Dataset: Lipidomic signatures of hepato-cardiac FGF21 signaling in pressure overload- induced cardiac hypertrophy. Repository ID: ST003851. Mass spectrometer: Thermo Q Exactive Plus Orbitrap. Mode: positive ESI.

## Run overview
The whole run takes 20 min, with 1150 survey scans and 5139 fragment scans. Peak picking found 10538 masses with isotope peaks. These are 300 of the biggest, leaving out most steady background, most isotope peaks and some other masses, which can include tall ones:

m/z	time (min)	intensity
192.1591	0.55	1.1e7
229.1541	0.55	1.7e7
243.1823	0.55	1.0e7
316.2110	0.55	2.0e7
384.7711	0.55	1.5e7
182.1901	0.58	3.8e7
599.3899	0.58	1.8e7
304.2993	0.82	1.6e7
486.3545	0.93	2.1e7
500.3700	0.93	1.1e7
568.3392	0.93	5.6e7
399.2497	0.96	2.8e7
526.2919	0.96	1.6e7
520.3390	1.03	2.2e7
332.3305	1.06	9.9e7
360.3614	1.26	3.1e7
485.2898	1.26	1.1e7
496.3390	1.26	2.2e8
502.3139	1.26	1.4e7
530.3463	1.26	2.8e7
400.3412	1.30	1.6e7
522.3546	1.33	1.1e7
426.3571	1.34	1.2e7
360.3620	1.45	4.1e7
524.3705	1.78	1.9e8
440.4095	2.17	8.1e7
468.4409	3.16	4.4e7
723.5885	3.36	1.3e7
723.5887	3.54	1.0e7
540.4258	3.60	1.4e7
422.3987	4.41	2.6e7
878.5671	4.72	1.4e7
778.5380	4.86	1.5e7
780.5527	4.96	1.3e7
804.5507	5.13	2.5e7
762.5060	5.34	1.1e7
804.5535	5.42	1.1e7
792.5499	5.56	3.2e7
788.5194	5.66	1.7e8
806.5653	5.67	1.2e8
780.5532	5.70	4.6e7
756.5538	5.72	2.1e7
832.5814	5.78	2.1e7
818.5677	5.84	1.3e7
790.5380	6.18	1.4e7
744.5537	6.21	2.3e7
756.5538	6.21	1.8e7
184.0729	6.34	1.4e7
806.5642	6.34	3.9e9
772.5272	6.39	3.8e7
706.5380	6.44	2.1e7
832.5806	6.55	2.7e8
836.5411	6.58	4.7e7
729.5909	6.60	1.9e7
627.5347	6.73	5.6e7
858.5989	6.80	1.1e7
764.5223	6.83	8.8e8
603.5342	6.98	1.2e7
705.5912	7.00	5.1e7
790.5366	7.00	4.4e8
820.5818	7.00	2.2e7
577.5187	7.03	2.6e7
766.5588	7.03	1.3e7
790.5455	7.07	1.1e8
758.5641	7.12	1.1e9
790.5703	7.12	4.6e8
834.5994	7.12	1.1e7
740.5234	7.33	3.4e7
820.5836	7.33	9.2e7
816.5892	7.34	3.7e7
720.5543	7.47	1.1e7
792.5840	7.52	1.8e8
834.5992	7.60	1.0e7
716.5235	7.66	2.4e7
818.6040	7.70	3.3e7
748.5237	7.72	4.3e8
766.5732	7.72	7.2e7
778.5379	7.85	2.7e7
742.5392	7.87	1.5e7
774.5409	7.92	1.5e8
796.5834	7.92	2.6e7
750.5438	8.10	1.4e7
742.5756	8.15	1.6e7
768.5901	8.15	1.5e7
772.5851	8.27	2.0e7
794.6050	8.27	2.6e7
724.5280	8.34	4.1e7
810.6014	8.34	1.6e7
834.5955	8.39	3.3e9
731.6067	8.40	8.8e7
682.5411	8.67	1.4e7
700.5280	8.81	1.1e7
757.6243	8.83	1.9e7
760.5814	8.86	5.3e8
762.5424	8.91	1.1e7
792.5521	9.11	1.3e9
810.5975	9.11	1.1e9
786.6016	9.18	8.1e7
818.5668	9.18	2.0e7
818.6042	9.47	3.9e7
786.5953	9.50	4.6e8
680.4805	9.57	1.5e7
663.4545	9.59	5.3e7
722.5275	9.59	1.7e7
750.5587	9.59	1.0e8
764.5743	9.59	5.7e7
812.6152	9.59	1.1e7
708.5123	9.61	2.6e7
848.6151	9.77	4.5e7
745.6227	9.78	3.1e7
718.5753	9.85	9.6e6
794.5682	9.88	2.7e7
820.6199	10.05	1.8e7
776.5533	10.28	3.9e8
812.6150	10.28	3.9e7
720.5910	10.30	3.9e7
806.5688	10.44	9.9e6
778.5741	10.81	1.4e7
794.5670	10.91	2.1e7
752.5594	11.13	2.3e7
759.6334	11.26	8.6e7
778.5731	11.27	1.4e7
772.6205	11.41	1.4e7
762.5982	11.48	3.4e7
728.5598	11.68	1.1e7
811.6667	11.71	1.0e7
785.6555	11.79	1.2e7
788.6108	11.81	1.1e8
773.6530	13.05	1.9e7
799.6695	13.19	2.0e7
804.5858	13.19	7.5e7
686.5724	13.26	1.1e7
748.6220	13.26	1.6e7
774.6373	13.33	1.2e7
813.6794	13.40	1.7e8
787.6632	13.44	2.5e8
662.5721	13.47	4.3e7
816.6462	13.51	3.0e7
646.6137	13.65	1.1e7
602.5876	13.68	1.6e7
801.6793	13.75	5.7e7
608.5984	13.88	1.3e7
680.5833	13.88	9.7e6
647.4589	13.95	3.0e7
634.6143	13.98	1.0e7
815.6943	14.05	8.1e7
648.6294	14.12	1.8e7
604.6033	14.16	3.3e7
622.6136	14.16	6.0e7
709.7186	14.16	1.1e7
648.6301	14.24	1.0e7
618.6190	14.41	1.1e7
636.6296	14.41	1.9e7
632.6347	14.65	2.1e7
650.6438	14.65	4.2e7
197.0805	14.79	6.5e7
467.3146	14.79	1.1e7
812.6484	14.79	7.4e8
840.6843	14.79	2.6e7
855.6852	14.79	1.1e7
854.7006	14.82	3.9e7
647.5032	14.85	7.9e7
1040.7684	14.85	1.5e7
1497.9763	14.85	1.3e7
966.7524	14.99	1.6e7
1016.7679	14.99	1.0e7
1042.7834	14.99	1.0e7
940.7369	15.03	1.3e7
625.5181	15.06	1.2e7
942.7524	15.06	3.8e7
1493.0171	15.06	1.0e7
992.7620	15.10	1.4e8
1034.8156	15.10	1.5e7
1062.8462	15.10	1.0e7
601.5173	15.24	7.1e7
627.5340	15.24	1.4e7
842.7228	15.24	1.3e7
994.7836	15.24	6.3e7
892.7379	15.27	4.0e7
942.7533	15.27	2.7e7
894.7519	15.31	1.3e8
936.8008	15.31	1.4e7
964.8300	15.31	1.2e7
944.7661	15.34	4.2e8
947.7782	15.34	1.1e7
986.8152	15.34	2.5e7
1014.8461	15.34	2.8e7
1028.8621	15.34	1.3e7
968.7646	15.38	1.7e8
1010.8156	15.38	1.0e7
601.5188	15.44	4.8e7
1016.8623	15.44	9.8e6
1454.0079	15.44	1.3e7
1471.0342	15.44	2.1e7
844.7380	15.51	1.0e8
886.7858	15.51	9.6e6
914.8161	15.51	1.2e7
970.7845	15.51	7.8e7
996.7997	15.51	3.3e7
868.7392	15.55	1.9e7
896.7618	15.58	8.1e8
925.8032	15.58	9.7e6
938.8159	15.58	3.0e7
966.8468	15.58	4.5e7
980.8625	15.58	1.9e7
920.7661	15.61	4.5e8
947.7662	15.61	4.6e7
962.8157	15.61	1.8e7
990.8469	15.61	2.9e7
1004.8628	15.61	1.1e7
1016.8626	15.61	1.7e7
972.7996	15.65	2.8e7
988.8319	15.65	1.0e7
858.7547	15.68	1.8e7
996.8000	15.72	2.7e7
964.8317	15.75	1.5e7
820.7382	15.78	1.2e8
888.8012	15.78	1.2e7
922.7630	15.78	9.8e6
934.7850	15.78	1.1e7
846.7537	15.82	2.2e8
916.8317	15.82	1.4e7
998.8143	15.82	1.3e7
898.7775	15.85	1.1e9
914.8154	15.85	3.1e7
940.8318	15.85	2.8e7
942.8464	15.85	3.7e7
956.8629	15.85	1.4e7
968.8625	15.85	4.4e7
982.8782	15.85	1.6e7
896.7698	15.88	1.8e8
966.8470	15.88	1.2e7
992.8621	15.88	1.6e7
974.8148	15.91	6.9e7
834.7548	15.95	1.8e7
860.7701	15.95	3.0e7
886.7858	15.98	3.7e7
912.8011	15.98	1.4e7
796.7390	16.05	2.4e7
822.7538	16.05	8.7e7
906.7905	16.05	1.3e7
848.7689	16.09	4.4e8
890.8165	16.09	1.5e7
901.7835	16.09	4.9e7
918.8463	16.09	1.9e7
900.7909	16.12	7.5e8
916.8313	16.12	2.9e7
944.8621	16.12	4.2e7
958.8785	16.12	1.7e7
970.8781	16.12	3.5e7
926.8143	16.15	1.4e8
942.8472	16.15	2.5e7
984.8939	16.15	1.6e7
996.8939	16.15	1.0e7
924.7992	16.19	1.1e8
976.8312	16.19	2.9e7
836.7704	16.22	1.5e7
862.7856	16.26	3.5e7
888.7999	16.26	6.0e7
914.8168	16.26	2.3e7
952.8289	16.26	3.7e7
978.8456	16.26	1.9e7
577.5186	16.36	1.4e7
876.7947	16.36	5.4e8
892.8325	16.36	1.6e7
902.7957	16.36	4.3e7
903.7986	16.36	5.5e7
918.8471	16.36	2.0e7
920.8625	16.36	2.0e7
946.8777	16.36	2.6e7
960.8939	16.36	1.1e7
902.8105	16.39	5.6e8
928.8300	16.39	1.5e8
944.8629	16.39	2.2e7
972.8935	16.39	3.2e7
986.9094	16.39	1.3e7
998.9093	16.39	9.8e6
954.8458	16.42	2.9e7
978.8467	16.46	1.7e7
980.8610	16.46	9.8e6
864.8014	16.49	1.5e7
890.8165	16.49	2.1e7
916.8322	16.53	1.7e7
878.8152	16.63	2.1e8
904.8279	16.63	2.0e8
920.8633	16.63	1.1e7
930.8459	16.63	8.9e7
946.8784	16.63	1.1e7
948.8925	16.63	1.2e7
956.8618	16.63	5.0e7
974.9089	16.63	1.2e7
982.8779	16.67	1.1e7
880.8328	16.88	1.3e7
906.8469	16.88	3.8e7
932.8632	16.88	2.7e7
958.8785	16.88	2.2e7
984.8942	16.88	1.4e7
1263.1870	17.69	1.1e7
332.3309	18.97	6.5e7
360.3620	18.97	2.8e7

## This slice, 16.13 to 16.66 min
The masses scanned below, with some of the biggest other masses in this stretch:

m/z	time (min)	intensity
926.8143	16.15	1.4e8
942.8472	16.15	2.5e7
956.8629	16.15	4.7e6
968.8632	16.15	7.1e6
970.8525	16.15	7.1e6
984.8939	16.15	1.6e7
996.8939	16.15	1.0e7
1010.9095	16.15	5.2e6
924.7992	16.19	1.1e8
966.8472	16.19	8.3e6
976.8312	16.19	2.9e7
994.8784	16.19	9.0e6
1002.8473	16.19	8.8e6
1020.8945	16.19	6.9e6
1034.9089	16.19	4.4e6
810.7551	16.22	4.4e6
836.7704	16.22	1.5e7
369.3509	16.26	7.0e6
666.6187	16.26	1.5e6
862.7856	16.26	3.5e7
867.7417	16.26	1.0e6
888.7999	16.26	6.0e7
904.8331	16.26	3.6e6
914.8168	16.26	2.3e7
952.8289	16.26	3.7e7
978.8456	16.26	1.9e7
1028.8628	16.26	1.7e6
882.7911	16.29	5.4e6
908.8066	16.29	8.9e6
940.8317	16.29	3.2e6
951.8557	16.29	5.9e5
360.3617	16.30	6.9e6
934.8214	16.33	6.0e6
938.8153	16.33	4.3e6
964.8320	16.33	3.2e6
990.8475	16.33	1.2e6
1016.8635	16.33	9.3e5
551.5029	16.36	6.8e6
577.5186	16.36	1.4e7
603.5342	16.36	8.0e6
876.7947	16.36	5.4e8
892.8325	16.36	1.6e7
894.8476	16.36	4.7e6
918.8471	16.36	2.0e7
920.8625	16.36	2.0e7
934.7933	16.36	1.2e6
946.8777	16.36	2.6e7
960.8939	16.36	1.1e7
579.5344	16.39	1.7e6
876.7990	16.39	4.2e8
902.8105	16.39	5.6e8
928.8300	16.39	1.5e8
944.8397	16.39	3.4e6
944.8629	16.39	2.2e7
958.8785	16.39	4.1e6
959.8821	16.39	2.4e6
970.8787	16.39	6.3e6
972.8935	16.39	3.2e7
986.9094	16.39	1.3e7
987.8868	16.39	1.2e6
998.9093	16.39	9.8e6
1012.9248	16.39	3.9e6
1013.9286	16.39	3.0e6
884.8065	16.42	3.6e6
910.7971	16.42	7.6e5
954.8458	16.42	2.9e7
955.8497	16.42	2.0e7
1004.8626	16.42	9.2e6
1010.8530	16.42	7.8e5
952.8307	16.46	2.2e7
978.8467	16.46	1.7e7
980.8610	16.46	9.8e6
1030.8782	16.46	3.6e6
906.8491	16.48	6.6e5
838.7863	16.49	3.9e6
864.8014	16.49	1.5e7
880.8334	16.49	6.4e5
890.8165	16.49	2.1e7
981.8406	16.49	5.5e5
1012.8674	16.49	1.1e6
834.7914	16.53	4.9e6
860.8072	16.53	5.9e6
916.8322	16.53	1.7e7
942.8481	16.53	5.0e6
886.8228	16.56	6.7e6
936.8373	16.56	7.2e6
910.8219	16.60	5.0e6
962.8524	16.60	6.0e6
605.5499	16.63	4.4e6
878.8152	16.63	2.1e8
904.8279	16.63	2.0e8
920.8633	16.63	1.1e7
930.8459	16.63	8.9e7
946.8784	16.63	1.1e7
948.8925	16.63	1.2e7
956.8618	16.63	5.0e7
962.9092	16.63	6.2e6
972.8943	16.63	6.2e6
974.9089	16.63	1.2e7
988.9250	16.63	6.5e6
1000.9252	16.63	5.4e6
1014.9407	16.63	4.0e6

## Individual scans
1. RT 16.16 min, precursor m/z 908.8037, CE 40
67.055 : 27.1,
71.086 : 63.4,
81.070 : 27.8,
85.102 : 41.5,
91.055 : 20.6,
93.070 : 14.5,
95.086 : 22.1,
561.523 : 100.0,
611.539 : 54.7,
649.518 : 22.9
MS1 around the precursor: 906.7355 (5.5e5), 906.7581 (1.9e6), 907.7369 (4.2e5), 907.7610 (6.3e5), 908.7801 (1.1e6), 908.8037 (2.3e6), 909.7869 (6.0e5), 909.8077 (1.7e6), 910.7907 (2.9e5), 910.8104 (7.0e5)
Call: C59H106NO5+; most likely C59H102O5 as [M+NH4]+. No structure assigned. Class: Glycerolipids.
Annotated peaks: 67.055 = C5H7+ | 71.086 = C5H11+ | 81.070 = C6H9+ | 85.102 = C6H13+ | 91.055 = C7H7+ | 93.070 = C7H9+ | 95.086 = C7H11+ | 561.523 = C37H69O3+ | 611.539 = C41H71O3+

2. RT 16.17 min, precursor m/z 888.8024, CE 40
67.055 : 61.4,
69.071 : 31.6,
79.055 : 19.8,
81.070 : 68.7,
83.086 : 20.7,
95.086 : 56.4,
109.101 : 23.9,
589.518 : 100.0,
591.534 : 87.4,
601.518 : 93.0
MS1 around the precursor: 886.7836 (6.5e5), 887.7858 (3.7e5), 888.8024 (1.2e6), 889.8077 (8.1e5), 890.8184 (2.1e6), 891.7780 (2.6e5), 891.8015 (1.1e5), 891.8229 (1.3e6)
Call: [M+NH4]+ of TG 53:3, C56H102O6 (rule-based lipid annotation).
Annotated peaks: 67.055 = C5H7+ | 69.071 = C5H9+ | 79.055 = C6H7+ | 81.070 = C6H9+ | 83.086 = C6H11+ | 95.086 = C7H11+ | 109.101 = C8H13+ | 589.518 = C38H69O4+ | 591.534 = C38H71O4+ | 601.518 = C39H69O4+

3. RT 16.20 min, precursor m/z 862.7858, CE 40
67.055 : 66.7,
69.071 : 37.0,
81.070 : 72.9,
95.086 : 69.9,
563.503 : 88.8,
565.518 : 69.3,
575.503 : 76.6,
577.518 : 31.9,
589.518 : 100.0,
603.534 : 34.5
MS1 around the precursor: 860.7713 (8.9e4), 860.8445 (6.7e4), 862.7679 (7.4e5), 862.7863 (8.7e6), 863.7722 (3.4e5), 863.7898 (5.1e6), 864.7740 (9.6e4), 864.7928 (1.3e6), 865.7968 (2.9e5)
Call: Level 3: TG 51:2 | C54H100O6 | [M+NH4]+. Sum composition; the individual chains are not resolved.
Annotated peaks: 67.055 = C5H7+ | 69.071 = C5H9+ | 81.070 = C6H9+ | 95.086 = C7H11+ | 563.503 = C36H67O4+ | 565.518 = C36H69O4+ | 575.503 = C37H67O4+ | 577.518 = C37H69O4+ | 589.518 = C38H69O4+ | 603.534 = C39H71O4+

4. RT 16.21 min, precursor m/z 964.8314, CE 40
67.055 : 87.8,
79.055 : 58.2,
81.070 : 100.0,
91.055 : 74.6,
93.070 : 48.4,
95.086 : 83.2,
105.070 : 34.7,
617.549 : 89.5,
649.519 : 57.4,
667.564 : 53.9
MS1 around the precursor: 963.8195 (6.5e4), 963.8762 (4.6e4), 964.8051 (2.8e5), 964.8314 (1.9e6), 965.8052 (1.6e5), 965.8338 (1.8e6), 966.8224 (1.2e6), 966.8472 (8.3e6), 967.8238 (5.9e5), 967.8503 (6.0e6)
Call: C62H110NO6+; most likely C62H106O6 as [M+NH4]+. No structure assigned. Class: Glycerolipids.
Annotated peaks: 67.055 = C5H7+ | 79.055 = C6H7+ | 81.070 = C6H9+ | 91.055 = C7H7+ | 93.070 = C7H9+ | 95.086 = C7H11+ | 105.070 = C8H9+ | 617.549 = C40H73O4+ | 649.519 = C43H69O4+ | 667.564 = C44H75O4+

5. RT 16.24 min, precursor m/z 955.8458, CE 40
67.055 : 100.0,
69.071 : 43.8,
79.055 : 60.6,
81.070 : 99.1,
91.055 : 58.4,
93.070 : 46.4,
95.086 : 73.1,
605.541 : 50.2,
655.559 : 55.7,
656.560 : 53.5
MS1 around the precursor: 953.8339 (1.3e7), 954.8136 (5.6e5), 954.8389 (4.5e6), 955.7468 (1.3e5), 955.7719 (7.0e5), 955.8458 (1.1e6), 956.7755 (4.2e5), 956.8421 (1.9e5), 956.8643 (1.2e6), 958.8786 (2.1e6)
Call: Best ion formula, uncertain: C61H112NO6+. Class: Glycerolipids. What was isolated is the M+1 isotope of that ion.

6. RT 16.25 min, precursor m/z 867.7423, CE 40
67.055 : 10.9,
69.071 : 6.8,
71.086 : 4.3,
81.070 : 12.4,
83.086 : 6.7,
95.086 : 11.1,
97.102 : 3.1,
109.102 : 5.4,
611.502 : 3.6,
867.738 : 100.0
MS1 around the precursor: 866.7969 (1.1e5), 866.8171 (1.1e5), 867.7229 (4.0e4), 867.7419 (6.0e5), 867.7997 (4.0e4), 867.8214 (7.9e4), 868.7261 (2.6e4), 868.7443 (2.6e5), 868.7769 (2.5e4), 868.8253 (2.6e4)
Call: Comes out with scan 3, and together they fit one molecule, C54H100O6, as [M+NH4]+ there and [M+Na]+ here. That would make the ion C54H100NaO6+.
Annotated peaks: 67.055 = C5H7+ | 69.071 = C5H9+ | 71.086 = C5H11+ | 81.070 = C6H9+ | 83.086 = C6H11+ | 95.086 = C7H11+ | 97.102 = C7H13+ | 109.102 = C8H13+ | 611.502 = C38H68NaO4+ | 867.738 = precursor

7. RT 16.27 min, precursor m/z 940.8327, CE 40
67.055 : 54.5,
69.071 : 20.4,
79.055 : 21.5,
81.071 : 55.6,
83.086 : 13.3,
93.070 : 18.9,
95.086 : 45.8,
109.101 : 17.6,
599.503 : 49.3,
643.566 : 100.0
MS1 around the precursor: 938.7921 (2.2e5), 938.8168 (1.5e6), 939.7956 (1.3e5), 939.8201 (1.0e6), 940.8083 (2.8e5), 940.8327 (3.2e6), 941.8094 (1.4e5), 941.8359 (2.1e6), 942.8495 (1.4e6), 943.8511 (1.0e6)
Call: [M+NH4]+ of TG 57:5, C60H106O6 (rule-based lipid annotation).
Annotated peaks: 67.055 = C5H7+ | 69.071 = C5H9+ | 79.055 = C6H7+ | 81.071 = C6H9+ | 83.086 = C6H11+ | 93.070 = C7H9+ | 95.086 = C7H11+ | 109.101 = C8H13+ | 599.503 = C39H67O4+ | 643.566 = C42H75O4+

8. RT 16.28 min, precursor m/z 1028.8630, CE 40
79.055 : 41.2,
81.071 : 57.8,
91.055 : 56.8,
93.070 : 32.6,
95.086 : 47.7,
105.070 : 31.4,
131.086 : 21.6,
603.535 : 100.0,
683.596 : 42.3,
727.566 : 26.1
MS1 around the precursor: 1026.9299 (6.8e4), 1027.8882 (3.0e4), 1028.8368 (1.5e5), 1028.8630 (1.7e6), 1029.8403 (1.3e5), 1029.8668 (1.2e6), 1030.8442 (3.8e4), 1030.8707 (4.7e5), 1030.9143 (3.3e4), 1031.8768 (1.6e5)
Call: Composition C67H114NO6+; not identified further. Class: Glycerolipids.
Annotated peaks: 79.055 = C6H7+ | 81.071 = C6H9+ | 91.055 = C7H7+ | 93.070 = C7H9+ | 95.086 = C7H11+ | 105.070 = C8H9+ | 131.086 = C10H11+ | 603.535 = C39H71O4+ | 683.596 = C45H79O4+ | 727.566 = C49H75O4+

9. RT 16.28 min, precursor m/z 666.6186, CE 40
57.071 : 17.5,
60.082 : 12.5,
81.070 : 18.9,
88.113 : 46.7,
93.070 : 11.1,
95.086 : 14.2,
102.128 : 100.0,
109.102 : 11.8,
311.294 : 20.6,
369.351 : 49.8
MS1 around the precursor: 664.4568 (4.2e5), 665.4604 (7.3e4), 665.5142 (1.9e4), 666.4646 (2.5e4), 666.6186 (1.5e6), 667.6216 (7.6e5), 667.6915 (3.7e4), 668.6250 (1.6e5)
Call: Composition C45H80NO2+; not identified further. Class: Steroids and steroid derivatives.
Annotated peaks: 57.071 = C4H9+ | 81.070 = C6H9+ | 93.070 = C7H9+ | 95.086 = C7H11+ | 109.102 = C8H13+ | 311.294 = C20H39O2+ | 369.351 = C27H45+

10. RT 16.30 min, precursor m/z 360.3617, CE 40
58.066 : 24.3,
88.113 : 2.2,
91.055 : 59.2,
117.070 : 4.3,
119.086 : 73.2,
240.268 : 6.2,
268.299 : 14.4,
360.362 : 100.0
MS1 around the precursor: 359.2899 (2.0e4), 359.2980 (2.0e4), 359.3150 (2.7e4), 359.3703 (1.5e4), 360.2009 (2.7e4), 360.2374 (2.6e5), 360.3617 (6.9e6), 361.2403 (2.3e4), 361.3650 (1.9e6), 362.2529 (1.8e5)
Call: C25H46N+; most likely C25H46N as [M]+. No structure assigned. Class: Benzene and substituted derivatives.
Possible structures for C25H46N [M]+ (probability): (4-ethylphenyl)methyl-dimethyl-tetradecylazanium, CCCCCCCCCCCCCC[N+](C)(C)Cc1ccc(CC)cc1 (0.49) | Cetalkonium, CCCCCCCCCCCCCCCC[N+](C)(C)Cc1ccccc1 (0.13) | none of these (0.38)
Annotated peaks: 58.066 = C3H8N+ | 91.055 = C7H7+ | 117.070 = C9H9+ | 119.086 = C9H11+ | 240.268 = C16H34N+ | 268.299 = C18H38N+ loss of C7H8 | 360.362 = precursor

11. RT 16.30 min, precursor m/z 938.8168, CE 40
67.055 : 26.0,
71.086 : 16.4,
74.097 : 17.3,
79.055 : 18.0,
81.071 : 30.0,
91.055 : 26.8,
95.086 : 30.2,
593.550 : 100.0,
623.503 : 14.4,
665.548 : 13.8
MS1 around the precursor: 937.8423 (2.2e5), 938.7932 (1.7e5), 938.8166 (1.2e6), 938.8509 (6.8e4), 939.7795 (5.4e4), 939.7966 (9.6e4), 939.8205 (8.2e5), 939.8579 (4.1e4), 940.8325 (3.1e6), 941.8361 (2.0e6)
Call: Composition C60H108NO6+; not identified further. Class: Glycerolipids.
Annotated peaks: 67.055 = C5H7+ | 71.086 = C5H11+ | 79.055 = C6H7+ | 81.071 = C6H9+ | 91.055 = C7H7+ | 95.086 = C7H11+ | 593.550 = C38H73O4+ | 623.503 = C41H67O4+

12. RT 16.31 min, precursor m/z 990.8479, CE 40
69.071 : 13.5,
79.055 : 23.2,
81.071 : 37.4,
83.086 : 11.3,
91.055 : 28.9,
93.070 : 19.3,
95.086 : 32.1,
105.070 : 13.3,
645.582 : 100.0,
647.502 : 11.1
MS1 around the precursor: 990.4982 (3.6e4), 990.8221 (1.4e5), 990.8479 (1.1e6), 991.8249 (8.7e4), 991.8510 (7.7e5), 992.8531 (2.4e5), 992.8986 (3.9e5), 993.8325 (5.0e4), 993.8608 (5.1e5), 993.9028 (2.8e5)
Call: C64H112NO6+; most likely C64H108O6 as [M+NH4]+. No structure assigned. Class: Glycerolipids.
Annotated peaks: 69.071 = C5H9+ | 79.055 = C6H7+ | 81.071 = C6H9+ | 83.086 = C6H11+ | 91.055 = C7H7+ | 93.070 = C7H9+ | 95.086 = C7H11+ | 105.070 = C8H9+ | 645.582 = C42H77O4+ | 647.502 = C43H67O4+

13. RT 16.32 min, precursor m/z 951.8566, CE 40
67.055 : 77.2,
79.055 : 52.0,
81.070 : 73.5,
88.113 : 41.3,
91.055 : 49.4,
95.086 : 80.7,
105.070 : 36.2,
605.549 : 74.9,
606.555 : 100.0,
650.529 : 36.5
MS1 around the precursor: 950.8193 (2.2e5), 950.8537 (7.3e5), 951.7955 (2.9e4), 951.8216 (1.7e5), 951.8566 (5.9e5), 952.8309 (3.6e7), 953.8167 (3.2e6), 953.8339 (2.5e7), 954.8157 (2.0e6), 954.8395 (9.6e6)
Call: Fragments with one fitting formula: 105.070 C8H9+, 95.086 C7H11+, 91.055 C7H7+, 88.113 C5H14N+, 81.070 C6H9+, 79.055 C6H7+, 67.055 C5H7+.

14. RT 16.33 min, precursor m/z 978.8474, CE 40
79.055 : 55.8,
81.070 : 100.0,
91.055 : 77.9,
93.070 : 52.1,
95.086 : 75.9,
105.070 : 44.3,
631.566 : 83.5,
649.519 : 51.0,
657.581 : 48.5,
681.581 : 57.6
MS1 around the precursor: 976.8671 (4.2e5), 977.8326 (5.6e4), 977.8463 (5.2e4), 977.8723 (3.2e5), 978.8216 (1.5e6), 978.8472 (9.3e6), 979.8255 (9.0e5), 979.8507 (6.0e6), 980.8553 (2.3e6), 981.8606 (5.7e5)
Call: triacylglycerol; TG 60:7; C63H108O6; [M+NH4]+.
Annotated peaks: 79.055 = C6H7+ | 81.070 = C6H9+ | 91.055 = C7H7+ | 93.070 = C7H9+ | 95.086 = C7H11+ | 105.070 = C8H9+ | 631.566 = C41H75O4+ | 649.519 = C43H69O4+ | 657.581 = C43H77O4+ | 681.581 = C45H77O4+

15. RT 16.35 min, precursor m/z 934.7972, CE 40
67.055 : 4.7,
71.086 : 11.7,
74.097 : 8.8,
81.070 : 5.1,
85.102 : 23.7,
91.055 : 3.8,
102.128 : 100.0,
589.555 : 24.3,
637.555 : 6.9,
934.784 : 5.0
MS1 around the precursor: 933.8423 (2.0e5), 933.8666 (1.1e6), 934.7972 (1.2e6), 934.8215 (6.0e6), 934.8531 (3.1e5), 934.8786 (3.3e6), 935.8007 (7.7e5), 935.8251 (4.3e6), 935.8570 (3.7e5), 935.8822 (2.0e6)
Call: Fragments with one fitting formula: 102.128 C6H16N+, 85.102 C6H13+, 81.070 C6H9+, 74.097 C4H12N+, 71.086 C5H11+. The spectrum may be mixed.

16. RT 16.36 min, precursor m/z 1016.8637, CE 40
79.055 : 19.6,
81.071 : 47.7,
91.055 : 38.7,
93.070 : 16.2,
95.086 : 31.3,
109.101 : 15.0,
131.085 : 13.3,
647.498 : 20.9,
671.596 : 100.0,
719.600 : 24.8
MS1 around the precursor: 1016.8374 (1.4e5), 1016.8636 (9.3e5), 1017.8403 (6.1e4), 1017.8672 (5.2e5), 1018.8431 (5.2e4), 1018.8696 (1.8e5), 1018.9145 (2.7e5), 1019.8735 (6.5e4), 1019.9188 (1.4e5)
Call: Composition C66H114NO6+; not identified further. Class: Glycerolipids.
Annotated peaks: 79.055 = C6H7+ | 81.071 = C6H9+ | 91.055 = C7H7+ | 93.070 = C7H9+ | 95.086 = C7H11+ | 109.101 = C8H13+ | 131.085 = C10H11+ | 671.596 = C44H79O4+ | 719.600 = C48H79O4+

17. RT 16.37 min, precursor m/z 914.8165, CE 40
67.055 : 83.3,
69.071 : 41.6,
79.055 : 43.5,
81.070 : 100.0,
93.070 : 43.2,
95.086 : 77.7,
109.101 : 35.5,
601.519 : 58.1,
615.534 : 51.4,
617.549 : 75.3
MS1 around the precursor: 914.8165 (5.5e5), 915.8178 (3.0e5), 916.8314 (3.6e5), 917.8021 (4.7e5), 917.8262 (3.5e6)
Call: [M+NH4]+ of TG 55:4, C58H104O6 (rule-based lipid annotation).
Annotated peaks: 67.055 = C5H7+ | 69.071 = C5H9+ | 79.055 = C6H7+ | 81.070 = C6H9+ | 93.070 = C7H9+ | 95.086 = C7H11+ | 109.101 = C8H13+ | 601.519 = C39H69O4+ | 615.534 = C40H71O4+ | 617.549 = C40H73O4+

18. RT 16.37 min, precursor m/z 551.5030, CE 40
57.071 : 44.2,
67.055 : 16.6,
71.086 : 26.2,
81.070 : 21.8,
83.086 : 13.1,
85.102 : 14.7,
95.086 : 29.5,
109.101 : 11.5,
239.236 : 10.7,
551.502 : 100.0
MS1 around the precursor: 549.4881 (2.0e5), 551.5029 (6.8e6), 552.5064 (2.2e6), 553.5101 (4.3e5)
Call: Composition C35H67O4+; not identified further. Class: Glycerolipids.
Annotated peaks: 57.071 = C4H9+ | 67.055 = C5H7+ | 71.086 = C5H11+ | 81.070 = C6H9+ | 83.086 = C6H11+ | 85.102 = C6H13+ | 95.086 = C7H11+ | 109.101 = C8H13+ | 239.236 = C16H31O+ | 551.502 = precursor

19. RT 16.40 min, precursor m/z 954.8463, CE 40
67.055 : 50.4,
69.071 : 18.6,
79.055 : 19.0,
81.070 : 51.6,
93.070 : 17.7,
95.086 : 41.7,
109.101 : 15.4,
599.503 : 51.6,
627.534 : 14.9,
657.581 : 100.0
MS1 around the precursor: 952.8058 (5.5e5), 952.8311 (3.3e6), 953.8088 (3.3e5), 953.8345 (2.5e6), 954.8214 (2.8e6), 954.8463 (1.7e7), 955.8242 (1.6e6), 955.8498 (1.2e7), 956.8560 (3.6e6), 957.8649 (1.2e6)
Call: Level 3: TG 58:5 | C61H108O6 | [M+NH4]+.
Annotated peaks: 67.055 = C5H7+ | 69.071 = C5H9+ | 79.055 = C6H7+ | 81.070 = C6H9+ | 93.070 = C7H9+ | 95.086 = C7H11+ | 109.101 = C8H13+ | 599.503 = C39H67O4+ | 627.534 = C41H71O4+ | 657.581 = C43H77O4+

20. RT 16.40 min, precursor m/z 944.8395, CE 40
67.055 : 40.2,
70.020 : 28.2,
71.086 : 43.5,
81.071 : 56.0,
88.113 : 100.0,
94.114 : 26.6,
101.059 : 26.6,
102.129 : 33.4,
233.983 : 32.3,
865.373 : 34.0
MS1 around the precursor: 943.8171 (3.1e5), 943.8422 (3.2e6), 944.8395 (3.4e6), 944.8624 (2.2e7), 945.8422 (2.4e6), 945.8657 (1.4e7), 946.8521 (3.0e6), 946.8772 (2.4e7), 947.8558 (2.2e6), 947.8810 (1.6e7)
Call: Fragments with one fitting formula: 102.129 C6H16N+, 88.113 C5H14N+, 81.071 C6H9+, 71.086 C5H11+, 67.055 C5H7+. The spectrum may be mixed.

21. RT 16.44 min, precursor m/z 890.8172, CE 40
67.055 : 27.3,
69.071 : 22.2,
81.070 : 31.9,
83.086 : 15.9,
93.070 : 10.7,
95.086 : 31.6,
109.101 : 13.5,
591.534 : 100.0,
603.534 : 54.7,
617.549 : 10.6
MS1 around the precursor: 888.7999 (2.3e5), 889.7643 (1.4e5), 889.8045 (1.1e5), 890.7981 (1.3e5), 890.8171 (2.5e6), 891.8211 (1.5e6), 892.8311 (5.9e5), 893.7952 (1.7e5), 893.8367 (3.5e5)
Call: triacylglycerol; TG 53:2; C56H104O6; [M+NH4]+. Sum composition; the individual chains are not resolved.
Annotated peaks: 67.055 = C5H7+ | 69.071 = C5H9+ | 81.070 = C6H9+ | 83.086 = C6H11+ | 93.070 = C7H9+ | 95.086 = C7H11+ | 109.101 = C8H13+ | 591.534 = C38H71O4+ | 603.534 = C39H71O4+ | 617.549 = C40H73O4+

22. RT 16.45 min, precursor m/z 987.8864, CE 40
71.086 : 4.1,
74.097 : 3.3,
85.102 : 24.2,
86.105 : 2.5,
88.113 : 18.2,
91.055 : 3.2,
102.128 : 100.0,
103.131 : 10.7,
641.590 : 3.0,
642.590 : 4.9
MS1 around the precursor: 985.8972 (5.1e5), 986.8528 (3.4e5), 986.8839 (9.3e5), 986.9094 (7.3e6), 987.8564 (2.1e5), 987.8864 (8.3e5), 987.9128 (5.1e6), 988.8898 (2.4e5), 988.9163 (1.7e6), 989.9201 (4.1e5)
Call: Fragments with one fitting formula: 102.128 C6H16N+, 88.113 C5H14N+, 85.102 C6H13+. The spectrum may be mixed.

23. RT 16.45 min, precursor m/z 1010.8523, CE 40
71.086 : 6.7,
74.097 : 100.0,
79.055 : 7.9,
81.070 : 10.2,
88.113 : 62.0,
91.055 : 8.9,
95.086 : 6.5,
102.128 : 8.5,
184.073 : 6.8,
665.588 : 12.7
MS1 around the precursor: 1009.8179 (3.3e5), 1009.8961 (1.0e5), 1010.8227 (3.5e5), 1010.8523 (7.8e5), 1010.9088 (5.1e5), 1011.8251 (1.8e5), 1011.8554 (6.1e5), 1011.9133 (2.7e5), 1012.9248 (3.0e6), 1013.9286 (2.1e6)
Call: Best ion formula, uncertain: C62H117KNO6+. This ion alone may not settle the call. The spectrum may be mixed.
Annotated peaks: 71.086 = C5H11+ | 74.097 = C4H12N+ | 79.055 = C6H7+ | 81.070 = C6H9+ | 88.113 = C5H14N+ | 91.055 = C7H7+ | 95.086 = C7H11+ | 102.128 = C6H16N+ | 665.588 = C40H82KO4+

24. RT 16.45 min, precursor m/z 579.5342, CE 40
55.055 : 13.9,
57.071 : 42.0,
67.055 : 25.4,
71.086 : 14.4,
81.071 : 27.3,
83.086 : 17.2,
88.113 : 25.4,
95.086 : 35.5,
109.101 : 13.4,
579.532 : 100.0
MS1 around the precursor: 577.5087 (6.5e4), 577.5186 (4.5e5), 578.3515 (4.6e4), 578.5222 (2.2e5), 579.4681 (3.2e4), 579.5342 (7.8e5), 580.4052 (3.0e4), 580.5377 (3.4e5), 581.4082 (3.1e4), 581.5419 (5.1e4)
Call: Fragments with one fitting formula: 109.101 C8H13+, 95.086 C7H11+, 88.113 C5H14N+, 83.086 C6H11+, 81.071 C6H9+, 71.086 C5H11+, 67.055 C5H7+, 57.071 C4H9+, 55.055 C4H7+.

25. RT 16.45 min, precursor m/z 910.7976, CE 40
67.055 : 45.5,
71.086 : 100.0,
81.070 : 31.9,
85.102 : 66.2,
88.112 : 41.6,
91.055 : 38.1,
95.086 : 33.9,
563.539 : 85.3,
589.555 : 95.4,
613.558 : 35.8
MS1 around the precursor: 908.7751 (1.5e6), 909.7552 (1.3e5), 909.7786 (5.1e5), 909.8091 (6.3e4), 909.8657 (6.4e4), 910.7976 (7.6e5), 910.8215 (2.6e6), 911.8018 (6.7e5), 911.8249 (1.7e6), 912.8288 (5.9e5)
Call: Fragments with one fitting formula: 95.086 C7H11+, 91.055 C7H7+, 88.112 C5H14N+, 85.102 C6H13+, 81.070 C6H9+, 71.086 C5H11+, 67.055 C5H7+. The spectrum may be mixed.

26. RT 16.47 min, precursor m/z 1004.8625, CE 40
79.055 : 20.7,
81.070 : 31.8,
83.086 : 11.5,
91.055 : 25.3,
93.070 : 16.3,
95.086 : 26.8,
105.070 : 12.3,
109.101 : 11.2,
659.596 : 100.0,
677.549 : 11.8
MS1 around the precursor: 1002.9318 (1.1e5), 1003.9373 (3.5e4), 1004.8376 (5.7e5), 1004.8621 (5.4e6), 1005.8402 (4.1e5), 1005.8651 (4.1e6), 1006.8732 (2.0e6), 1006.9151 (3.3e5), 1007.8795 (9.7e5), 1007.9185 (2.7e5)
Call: triacylglycerol; TG 62:8; C65H110O6; [M+NH4]+. Only the total of carbons and double bonds is known.
Annotated peaks: 79.055 = C6H7+ | 81.070 = C6H9+ | 83.086 = C6H11+ | 91.055 = C7H7+ | 93.070 = C7H9+ | 95.086 = C7H11+ | 105.070 = C8H9+ | 109.101 = C8H13+ | 659.596 = C43H79O4+ | 677.549 = C45H73O4+

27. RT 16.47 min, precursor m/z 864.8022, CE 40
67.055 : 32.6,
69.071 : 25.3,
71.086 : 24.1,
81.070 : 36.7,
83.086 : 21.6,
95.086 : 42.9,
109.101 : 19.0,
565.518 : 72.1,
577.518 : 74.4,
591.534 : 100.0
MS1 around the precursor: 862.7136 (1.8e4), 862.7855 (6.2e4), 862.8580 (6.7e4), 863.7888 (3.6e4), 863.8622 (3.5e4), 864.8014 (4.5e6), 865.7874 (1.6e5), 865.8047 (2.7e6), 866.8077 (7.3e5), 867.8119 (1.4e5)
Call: Lipid: TG 51:1 (C54H102O6, [M+NH4]+).
Annotated peaks: 67.055 = C5H7+ | 69.071 = C5H9+ | 71.086 = C5H11+ | 81.070 = C6H9+ | 83.086 = C6H11+ | 95.086 = C7H11+ | 109.101 = C8H13+ | 565.518 = C36H69O4+ | 577.518 = C37H69O4+ | 591.534 = C38H71O4+

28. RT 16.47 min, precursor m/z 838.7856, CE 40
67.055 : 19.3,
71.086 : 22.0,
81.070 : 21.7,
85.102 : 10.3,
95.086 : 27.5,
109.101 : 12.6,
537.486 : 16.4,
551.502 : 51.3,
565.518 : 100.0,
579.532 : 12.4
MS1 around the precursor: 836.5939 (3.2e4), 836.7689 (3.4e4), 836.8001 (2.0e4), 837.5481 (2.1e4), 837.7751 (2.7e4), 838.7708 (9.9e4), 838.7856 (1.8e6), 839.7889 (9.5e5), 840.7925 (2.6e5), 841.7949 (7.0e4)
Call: Level 3: TG 49:0 | C52H100O6 | [M+NH4]+.
Annotated peaks: 67.055 = C5H7+ | 71.086 = C5H11+ | 81.070 = C6H9+ | 85.102 = C6H13+ | 95.086 = C7H11+ | 109.101 = C8H13+ | 551.502 = C35H67O4+ | 565.518 = C36H69O4+

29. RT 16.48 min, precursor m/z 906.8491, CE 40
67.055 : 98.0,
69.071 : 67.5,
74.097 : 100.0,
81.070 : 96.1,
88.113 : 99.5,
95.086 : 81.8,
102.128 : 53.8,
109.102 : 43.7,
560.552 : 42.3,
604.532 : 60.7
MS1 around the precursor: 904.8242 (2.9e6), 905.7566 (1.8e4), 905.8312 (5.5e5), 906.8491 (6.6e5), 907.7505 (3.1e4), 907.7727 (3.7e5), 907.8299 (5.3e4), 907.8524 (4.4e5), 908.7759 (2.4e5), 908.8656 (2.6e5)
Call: Composition C57H112NO6+; not identified further. Class: Glycerolipids.
Annotated peaks: 67.055 = C5H7+ | 69.071 = C5H9+ | 81.070 = C6H9+ | 95.086 = C7H11+ | 109.102 = C8H13+

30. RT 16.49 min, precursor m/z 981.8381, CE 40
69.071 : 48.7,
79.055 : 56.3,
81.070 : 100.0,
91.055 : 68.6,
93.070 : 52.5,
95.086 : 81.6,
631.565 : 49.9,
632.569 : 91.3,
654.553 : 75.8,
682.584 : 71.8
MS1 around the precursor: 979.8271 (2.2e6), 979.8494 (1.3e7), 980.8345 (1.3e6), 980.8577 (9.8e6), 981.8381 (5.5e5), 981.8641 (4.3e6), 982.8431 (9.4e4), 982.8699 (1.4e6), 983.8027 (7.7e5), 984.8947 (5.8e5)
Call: Fragments with one fitting formula: 95.086 C7H11+, 93.070 C7H9+, 91.055 C7H7+, 81.070 C6H9+, 79.055 C6H7+, 69.071 C5H9+. The spectrum may be mixed.

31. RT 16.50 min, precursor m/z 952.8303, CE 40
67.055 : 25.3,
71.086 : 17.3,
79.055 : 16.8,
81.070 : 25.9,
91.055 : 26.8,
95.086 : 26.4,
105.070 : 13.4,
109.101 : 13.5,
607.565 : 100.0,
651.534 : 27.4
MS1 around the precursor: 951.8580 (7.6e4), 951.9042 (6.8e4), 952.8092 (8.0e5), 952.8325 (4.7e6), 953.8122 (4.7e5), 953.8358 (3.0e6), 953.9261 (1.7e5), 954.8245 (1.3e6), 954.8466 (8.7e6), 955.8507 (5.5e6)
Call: Level 3: TG 58:6 | C61H106O6 | [M+NH4]+.
Annotated peaks: 67.055 = C5H7+ | 71.086 = C5H11+ | 79.055 = C6H7+ | 81.070 = C6H9+ | 91.055 = C7H7+ | 95.086 = C7H11+ | 105.070 = C8H9+ | 109.101 = C8H13+ | 607.565 = C39H75O4+ | 651.534 = C43H71O4+

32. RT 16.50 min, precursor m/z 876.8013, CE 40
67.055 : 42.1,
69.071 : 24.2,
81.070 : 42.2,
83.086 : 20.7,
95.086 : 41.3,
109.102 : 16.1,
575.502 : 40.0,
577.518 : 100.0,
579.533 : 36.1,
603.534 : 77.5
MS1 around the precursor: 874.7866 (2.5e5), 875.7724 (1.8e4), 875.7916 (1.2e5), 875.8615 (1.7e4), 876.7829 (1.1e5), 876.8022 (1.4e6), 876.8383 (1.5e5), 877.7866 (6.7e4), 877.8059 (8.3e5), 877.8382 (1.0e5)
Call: Level 3: TG 52:2 | C55H102O6 | [M+NH4]+.
Annotated peaks: 67.055 = C5H7+ | 69.071 = C5H9+ | 81.070 = C6H9+ | 83.086 = C6H11+ | 95.086 = C7H11+ | 109.102 = C8H13+ | 575.502 = C37H67O4+ | 577.518 = C37H69O4+ | 603.534 = C39H71O4+

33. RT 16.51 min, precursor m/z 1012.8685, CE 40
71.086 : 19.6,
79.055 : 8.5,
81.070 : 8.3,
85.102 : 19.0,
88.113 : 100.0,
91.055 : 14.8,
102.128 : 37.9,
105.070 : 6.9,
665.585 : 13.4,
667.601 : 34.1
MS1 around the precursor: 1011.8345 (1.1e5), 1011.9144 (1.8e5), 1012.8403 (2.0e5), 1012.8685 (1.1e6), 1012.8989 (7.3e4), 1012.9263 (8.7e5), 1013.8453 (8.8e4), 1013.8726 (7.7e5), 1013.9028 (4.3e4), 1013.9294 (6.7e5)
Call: Composition C67H114NO5+; not identified further. This ion alone may not settle the call.
Annotated peaks: 71.086 = C5H11+ | 79.055 = C6H7+ | 81.070 = C6H9+ | 85.102 = C6H13+ | 88.113 = C5H14N+ | 91.055 = C7H7+ | 102.128 = C6H16N+ | 105.070 = C8H9+ | 665.585 = C45H77O3+ | 667.601 = C45H79O3+

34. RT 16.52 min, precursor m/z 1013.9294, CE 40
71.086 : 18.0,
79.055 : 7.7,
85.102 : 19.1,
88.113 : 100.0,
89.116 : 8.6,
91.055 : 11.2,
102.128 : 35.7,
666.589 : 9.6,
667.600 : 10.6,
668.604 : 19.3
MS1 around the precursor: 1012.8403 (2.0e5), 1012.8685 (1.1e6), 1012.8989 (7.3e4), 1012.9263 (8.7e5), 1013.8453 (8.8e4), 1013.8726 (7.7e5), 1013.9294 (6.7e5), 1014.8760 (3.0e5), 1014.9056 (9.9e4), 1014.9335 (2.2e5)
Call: Composition C65H122NO6+; not identified further. Class: Glycerolipids. What was isolated is the M+1 isotope of that ion. The spectrum may be mixed.

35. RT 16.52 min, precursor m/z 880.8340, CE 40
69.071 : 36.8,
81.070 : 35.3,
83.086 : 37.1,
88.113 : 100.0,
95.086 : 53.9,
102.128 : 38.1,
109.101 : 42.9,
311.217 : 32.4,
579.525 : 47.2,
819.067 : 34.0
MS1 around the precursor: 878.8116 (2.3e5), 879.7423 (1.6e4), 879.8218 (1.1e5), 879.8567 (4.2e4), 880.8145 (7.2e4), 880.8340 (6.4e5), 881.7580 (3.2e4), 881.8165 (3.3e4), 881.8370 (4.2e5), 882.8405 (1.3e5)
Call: Best ion formula, uncertain: C55H110NO6+. Class: Glycerolipids.
Annotated peaks: 69.071 = C5H9+ | 81.070 = C6H9+ | 83.086 = C6H11+ | 95.086 = C7H11+ | 109.101 = C8H13+

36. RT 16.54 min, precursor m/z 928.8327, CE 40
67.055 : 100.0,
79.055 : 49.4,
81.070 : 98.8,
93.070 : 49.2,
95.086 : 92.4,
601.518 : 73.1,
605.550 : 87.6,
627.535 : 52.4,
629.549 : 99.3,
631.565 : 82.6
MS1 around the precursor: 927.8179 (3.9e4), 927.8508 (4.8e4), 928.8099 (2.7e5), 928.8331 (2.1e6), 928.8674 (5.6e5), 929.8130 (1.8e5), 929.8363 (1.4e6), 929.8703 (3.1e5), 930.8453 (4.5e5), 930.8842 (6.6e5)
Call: Lipid: TG 56:4 (C59H106O6, [M+NH4]+).
Annotated peaks: 67.055 = C5H7+ | 79.055 = C6H7+ | 81.070 = C6H9+ | 93.070 = C7H9+ | 95.086 = C7H11+ | 601.518 = C39H69O4+ | 605.550 = C39H73O4+ | 627.535 = C41H71O4+ | 629.549 = C41H73O4+ | 631.565 = C41H75O4+

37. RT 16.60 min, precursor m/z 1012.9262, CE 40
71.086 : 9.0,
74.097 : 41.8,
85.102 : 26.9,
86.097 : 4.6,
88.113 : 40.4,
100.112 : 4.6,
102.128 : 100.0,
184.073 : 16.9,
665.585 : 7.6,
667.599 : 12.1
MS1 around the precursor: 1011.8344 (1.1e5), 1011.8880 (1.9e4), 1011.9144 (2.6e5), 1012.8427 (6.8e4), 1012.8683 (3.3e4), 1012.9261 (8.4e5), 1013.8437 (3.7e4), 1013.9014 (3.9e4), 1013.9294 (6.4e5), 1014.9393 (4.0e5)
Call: Composition C65H122NO6+; not identified further. Class: Glycerolipids.
Annotated peaks: 71.086 = C5H11+ | 85.102 = C6H13+

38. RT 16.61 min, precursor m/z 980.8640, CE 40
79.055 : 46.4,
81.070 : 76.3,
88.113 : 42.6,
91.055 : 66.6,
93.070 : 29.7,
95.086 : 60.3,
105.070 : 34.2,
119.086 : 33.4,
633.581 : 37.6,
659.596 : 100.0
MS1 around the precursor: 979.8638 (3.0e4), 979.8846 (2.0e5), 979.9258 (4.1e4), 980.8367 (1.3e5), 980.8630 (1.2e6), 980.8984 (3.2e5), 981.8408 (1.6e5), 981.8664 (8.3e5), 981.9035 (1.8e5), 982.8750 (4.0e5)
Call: Composition C63H114NO6+; not identified further. Class: Glycerolipids.
Annotated peaks: 79.055 = C6H7+ | 81.070 = C6H9+ | 91.055 = C7H7+ | 93.070 = C7H9+ | 95.086 = C7H11+ | 105.070 = C8H9+ | 119.086 = C9H11+ | 633.581 = C41H77O4+ | 659.596 = C43H79O4+

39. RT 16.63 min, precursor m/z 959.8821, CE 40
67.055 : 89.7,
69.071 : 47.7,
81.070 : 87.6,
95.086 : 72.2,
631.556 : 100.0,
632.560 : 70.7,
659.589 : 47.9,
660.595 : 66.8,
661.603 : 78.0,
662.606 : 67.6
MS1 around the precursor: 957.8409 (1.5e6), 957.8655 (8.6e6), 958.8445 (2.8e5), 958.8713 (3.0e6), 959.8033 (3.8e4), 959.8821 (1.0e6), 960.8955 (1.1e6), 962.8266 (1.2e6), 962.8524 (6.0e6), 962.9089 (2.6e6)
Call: Composition C61H116NO6+; not identified further. Class: Glycerolipids. What was isolated is the M+1 isotope of that ion.

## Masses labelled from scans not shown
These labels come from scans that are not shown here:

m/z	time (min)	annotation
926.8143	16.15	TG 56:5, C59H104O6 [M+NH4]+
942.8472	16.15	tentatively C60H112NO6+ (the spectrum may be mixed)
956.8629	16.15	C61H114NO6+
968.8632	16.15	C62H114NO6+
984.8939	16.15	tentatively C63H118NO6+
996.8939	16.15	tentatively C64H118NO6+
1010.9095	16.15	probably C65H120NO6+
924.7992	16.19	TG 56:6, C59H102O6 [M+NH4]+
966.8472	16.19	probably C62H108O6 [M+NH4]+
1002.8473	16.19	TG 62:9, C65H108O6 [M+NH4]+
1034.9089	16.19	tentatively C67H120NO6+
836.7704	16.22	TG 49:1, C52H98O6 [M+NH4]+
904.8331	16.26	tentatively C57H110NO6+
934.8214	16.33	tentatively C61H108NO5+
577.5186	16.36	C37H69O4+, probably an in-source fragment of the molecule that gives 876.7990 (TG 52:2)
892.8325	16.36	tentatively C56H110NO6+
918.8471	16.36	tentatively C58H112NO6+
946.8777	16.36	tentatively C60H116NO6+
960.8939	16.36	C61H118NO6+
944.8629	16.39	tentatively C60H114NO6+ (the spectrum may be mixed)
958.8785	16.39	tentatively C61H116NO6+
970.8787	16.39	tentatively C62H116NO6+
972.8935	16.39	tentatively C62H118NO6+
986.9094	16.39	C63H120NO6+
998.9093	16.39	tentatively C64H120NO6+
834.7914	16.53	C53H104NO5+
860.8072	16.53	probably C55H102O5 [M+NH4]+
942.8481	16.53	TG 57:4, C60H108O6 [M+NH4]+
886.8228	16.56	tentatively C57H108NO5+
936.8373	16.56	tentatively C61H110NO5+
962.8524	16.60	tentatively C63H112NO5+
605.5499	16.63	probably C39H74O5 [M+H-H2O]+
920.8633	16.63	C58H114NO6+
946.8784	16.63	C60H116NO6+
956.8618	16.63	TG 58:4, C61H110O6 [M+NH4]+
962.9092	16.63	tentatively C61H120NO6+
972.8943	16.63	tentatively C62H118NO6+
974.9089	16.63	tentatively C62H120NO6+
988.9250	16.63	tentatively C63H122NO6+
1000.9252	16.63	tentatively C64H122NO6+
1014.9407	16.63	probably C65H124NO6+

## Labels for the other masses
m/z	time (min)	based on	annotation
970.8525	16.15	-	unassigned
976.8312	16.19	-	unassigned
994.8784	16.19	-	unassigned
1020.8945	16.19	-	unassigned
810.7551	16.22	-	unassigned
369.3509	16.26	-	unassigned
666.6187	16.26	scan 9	C45H80NO2+
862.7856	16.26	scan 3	TG 51:2, C54H100O6 [M+NH4]+
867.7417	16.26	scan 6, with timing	probably [M+Na]+ of the molecule that gives 862.7856 (TG 51:2)
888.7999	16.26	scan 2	TG 53:3, C56H102O6 [M+NH4]+
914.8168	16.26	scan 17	TG 55:4, C58H104O6 [M+NH4]+
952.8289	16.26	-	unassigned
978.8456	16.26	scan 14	TG 60:7, C63H108O6 [M+NH4]+
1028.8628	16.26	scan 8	C67H114NO6+
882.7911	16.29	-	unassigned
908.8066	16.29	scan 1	probably C59H102O5 [M+NH4]+
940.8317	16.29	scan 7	TG 57:5, C60H106O6 [M+NH4]+
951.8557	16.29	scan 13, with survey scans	probably an isotope peak of 950.8527
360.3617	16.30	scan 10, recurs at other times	probably C25H46N [M]+ (perhaps background, or a peak's tail)
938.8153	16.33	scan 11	C60H108NO6+
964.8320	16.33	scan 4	probably C62H106O6 [M+NH4]+
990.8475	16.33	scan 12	probably C64H108O6 [M+NH4]+
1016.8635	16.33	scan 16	C66H114NO6+
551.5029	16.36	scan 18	C35H67O4+
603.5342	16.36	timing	probably an in-source fragment of the molecule that gives 876.7990 (TG 52:2)
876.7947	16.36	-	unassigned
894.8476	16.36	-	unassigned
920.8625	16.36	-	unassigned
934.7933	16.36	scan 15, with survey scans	probably an isotope peak of 933.7868
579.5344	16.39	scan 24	unassigned
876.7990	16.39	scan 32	TG 52:2, C55H102O6 [M+NH4]+
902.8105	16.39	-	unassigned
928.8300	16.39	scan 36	TG 56:4, C59H106O6 [M+NH4]+
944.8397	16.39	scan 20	unassigned
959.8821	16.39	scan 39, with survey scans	probably an isotope peak of 958.8785
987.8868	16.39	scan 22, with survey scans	probably an isotope peak of 986.8834
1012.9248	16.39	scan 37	C65H122NO6+
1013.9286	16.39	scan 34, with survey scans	probably an isotope peak of 1012.9248
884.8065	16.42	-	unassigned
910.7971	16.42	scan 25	unassigned
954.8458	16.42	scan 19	TG 58:5, C61H108O6 [M+NH4]+
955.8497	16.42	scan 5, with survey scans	probably an isotope peak of 954.8458
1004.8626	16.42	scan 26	TG 62:8, C65H110O6 [M+NH4]+
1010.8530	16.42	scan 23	tentatively C62H117KNO6+ (the spectrum may be mixed)
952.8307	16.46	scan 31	TG 58:6, C61H106O6 [M+NH4]+
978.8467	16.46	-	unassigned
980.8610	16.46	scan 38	C63H114NO6+
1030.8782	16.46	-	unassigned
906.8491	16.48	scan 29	C57H112NO6+
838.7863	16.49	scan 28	TG 49:0, C52H100O6 [M+NH4]+
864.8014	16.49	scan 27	TG 51:1, C54H102O6 [M+NH4]+
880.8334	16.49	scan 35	tentatively C55H110NO6+
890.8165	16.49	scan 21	TG 53:2, C56H104O6 [M+NH4]+
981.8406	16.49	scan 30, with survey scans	probably an isotope peak of 979.8262
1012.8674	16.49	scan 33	probably C67H114NO5+
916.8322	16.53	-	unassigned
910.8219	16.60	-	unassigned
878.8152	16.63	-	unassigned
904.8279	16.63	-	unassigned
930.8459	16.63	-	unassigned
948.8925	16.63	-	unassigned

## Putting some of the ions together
- At 16.26 min, 2 masses probably come from one molecule, TG 51:2 (C54H100O6): 862.7856 [M+NH4]+ and 867.7417 [M+Na]+.
- At 16.39 min, 3 masses probably come from one molecule, TG 52:2 (C55H102O6): 876.7990 [M+NH4]+, 577.5186 fragment and 603.5342 fragment.